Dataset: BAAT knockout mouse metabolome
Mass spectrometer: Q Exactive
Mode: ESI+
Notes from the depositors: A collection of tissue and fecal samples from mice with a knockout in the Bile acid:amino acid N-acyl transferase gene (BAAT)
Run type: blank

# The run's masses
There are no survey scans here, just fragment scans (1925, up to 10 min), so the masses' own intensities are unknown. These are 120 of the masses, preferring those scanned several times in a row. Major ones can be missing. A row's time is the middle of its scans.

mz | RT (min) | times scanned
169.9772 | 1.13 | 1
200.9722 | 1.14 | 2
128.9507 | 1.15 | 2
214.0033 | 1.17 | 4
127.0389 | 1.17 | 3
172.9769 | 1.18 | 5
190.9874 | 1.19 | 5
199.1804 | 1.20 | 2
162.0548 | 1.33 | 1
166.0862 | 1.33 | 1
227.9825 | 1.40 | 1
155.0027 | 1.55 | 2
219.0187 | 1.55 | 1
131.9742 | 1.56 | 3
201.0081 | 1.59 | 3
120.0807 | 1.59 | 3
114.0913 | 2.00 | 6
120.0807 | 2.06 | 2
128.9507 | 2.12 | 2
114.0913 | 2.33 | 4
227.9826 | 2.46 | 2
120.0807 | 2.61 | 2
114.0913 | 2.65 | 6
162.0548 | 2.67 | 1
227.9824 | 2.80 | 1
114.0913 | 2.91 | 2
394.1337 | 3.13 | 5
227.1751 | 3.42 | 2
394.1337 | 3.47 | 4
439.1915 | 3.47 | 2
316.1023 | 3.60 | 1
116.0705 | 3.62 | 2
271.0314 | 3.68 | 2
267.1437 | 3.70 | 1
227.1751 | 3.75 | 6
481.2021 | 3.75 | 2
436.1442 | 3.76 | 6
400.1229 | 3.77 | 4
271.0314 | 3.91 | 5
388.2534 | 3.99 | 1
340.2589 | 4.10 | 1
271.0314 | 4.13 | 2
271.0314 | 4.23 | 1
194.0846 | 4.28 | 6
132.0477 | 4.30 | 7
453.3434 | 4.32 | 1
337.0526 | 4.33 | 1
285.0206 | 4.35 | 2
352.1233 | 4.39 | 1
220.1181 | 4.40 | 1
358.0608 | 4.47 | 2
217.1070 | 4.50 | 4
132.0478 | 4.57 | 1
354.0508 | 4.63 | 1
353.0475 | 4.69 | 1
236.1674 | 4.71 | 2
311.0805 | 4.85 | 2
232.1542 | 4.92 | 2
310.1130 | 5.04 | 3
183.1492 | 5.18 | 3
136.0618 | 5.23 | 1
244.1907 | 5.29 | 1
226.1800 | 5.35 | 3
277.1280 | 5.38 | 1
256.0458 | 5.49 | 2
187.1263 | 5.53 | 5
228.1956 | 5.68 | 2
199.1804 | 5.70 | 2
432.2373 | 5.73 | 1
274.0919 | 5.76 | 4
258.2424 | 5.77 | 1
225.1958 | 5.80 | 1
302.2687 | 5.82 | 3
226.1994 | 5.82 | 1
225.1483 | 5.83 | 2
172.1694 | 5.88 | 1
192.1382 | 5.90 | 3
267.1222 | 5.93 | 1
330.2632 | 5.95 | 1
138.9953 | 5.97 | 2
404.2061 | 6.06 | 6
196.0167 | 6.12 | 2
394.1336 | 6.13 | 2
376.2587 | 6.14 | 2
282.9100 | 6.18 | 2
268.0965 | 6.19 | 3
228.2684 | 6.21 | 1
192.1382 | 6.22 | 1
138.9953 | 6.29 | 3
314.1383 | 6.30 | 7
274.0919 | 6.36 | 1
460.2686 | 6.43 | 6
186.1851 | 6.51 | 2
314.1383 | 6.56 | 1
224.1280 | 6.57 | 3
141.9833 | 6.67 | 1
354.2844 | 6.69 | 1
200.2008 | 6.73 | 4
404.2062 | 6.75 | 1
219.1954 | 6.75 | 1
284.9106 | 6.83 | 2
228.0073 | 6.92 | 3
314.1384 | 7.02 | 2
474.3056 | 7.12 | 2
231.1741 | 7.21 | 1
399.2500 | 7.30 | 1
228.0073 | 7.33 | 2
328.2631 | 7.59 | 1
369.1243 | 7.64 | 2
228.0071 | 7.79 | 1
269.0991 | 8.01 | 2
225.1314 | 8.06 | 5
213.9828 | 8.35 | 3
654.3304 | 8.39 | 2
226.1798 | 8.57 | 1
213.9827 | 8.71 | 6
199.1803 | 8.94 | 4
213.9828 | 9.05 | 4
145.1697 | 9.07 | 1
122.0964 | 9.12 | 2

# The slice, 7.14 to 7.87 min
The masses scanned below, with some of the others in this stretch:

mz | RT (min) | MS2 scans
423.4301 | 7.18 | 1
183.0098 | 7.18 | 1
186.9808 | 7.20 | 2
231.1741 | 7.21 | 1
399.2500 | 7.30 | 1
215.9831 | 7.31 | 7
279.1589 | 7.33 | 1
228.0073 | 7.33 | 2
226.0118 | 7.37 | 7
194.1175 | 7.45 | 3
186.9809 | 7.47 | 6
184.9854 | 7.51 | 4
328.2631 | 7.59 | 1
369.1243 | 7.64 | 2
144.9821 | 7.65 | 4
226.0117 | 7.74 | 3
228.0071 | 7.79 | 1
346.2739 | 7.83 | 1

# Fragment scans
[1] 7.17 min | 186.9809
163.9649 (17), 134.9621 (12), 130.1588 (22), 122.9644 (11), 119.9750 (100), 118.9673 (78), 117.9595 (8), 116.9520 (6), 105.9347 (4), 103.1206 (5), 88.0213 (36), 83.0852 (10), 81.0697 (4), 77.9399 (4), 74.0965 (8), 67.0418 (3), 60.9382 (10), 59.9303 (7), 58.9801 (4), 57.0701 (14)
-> Reads as inorganic or metal-containing ion.

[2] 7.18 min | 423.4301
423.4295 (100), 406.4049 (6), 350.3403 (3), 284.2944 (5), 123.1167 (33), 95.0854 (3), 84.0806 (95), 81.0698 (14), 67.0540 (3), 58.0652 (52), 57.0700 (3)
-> Likely N-(2,2,6,6-tetramethylpiperidin-4-yl)octadecanamide, CCCCCCCCCCCCCCCCCC(=O)NC1CC(C)(C)NC(C)(C)C1 or a close isomer (C27H54N2O, [M+H]+).
Annotated peaks: m/z 58.0652 C3H8N+; m/z 81.0698 C6H9+; m/z 84.0806 C5H10N+; m/z 123.1167 C9H15+; m/z 284.2944 C18H38NO+ (C9H17N lost); m/z 406.4049 C27H52NO+ (NH3 lost); m/z 423.4295 C27H55N2O+ precursor

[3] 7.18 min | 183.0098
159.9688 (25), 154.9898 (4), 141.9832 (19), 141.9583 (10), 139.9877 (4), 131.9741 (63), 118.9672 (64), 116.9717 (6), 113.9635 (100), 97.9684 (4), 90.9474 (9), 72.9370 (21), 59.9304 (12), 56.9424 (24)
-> Reads as inorganic or metal-containing ion.

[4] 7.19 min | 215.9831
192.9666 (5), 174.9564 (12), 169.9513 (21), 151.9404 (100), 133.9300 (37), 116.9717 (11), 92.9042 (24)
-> Reads as inorganic or metal-containing ion.

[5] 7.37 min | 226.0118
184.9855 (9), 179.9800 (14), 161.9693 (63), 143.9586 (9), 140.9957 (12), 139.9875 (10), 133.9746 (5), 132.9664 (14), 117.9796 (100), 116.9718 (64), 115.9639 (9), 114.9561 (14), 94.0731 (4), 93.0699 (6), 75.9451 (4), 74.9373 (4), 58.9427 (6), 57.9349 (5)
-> Reads as inorganic or metal-containing ion.

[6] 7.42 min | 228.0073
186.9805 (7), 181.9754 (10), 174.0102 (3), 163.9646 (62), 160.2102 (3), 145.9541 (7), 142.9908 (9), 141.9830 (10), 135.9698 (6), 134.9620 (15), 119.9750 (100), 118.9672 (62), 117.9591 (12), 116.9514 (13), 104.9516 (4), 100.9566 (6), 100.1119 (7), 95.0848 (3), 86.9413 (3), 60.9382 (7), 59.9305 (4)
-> Reads as inorganic or metal-containing ion.

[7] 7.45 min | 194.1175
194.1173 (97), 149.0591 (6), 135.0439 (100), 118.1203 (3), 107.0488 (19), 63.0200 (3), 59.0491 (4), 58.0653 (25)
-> Tentatively (4-carboxyphenyl)methyl-trimethylazanium, C[N+](C)(C)Cc1ccc(C(=O)O)cc1 (C11H16NO2, [M]+).
Ranked candidates for C11H16NO2 [M]+: (4-carboxyphenyl)methyl-trimethylazanium, C[N+](C)(C)Cc1ccc(C(=O)O)cc1 (0.57); (3-carboxyphenyl)methyl-trimethylazanium, C[N+](C)(C)Cc1cccc(C(=O)O)c1 (0.06); something else (0.37)
Annotated peaks: m/z 58.0653 C3H8N+ (C8H8O2 lost); m/z 107.0488 C7H7O+ (C4H9NO lost); m/z 135.0439 C8H7O2+ (C3H9N lost); m/z 149.0591 C9H9O2+ (C2H7N lost); m/z 194.1173 C11H16NO2+ precursor

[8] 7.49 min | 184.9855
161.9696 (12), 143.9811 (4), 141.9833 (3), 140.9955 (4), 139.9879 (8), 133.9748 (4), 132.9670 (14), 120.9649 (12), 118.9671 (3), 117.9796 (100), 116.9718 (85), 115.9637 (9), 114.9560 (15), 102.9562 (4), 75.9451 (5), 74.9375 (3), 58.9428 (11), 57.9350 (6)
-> Reads as inorganic or metal-containing ion.

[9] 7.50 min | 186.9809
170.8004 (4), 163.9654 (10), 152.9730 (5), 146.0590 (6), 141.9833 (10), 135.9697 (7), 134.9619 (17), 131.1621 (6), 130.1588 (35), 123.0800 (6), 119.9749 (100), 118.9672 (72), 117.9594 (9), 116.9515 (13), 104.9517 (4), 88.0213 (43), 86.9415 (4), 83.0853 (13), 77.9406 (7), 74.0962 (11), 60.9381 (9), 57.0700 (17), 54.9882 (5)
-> Reads as inorganic or metal-containing ion.

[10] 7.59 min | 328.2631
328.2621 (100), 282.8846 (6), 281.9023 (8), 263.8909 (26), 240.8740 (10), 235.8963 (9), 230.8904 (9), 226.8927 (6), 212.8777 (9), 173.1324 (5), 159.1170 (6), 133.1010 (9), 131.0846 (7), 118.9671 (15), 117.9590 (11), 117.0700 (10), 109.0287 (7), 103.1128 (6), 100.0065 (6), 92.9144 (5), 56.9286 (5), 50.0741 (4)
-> Tentative composition C22H34NO+. This ion alone may not settle the call.

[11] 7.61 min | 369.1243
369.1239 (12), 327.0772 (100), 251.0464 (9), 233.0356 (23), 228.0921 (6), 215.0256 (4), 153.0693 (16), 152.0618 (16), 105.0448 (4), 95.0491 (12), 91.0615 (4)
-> [M+H]+ of C21H21O4P; a weak lead is diphenyl (4-propan-2-ylphenyl) phosphate, CC(C)c1ccc(OP(=O)(Oc2ccccc2)Oc2ccccc2)cc1 or something close to it.
Annotated peaks: m/z 95.0491 C6H7O+; m/z 152.0618 C12H8+•; m/z 153.0693 C12H9+; m/z 233.0356 C12H10O3P+ (C9H12O lost); m/z 251.0464 C12H12O4P+ (C9H10 lost); m/z 327.0772 C18H16O4P+ (C3H6 lost); m/z 369.1239 C21H22O4P+ precursor

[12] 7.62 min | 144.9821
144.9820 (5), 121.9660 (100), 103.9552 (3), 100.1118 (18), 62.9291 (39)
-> Reads as inorganic or metal-containing ion.

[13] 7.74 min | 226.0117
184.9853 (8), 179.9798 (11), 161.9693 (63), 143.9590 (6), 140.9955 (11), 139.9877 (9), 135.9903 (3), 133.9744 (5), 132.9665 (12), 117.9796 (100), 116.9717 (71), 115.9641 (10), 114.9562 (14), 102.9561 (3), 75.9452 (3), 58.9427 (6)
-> Reads as inorganic or metal-containing ion.

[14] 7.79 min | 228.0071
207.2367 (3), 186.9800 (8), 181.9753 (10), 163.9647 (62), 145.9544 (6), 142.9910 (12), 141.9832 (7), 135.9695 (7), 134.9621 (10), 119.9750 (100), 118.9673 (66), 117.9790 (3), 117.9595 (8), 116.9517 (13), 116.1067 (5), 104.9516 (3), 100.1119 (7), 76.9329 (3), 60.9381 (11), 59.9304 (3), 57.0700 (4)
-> Reads as inorganic or metal-containing ion.

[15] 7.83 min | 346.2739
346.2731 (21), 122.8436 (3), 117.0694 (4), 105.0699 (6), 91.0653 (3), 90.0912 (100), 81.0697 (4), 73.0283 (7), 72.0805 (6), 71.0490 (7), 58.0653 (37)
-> Tentatively the lipid NAE 20:5 (C22H35NO2, [M+H]+). This scan alone may not settle the call.
Annotated peaks: m/z 58.0653 C3H8N+; m/z 71.0490 C4H7O+; m/z 72.0805 C4H10N+; m/z 73.0283 C3H5O2+; m/z 90.0912 C4H12NO+; m/z 105.0699 C8H9+; m/z 346.2731 C22H36NO2+ precursor

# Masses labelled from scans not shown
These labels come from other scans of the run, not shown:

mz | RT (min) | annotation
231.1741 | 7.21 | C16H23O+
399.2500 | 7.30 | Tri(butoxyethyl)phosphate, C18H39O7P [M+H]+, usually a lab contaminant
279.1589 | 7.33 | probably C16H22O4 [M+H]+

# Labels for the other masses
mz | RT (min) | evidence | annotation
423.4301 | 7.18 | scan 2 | likely N-(2,2,6,6-tetramethylpiperidin-4-yl)octadecanamide or an isomer, C27H54N2O [M+H]+, usually a lab contaminant
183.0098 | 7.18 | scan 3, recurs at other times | probably an inorganic or metal-containing ion (perhaps background, or a peak's tail)
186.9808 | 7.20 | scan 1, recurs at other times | probably an inorganic or metal-containing ion (perhaps background, or a peak's tail)
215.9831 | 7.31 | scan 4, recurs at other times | probably an inorganic or metal-containing ion (perhaps background, or a peak's tail)
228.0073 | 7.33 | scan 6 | probably an inorganic or metal-containing ion
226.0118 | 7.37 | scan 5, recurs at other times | probably an inorganic or metal-containing ion (perhaps background, or a peak's tail)
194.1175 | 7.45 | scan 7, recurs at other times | tentatively (4-carboxyphenyl)methyl-trimethylazanium, C11H16NO2 [M]+, usually a lab contaminant (perhaps background, or a peak's tail)
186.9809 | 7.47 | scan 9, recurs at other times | probably an inorganic or metal-containing ion (perhaps background, or a peak's tail)
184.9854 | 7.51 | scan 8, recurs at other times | probably an inorganic or metal-containing ion (perhaps background, or a peak's tail)
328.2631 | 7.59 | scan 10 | tentatively C22H34NO+
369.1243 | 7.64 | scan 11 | tentatively diphenyl (4-propan-2-ylphenyl) phosphate or an isomer, C21H21O4P [M+H]+, usually a lab contaminant
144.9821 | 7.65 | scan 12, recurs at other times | probably an inorganic or metal-containing ion (perhaps background, or a peak's tail)
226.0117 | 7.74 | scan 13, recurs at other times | probably an inorganic or metal-containing ion (perhaps background, or a peak's tail)
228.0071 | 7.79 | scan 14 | probably an inorganic or metal-containing ion
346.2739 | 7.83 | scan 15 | tentatively NAE 20:5, C22H35NO2 [M+H]+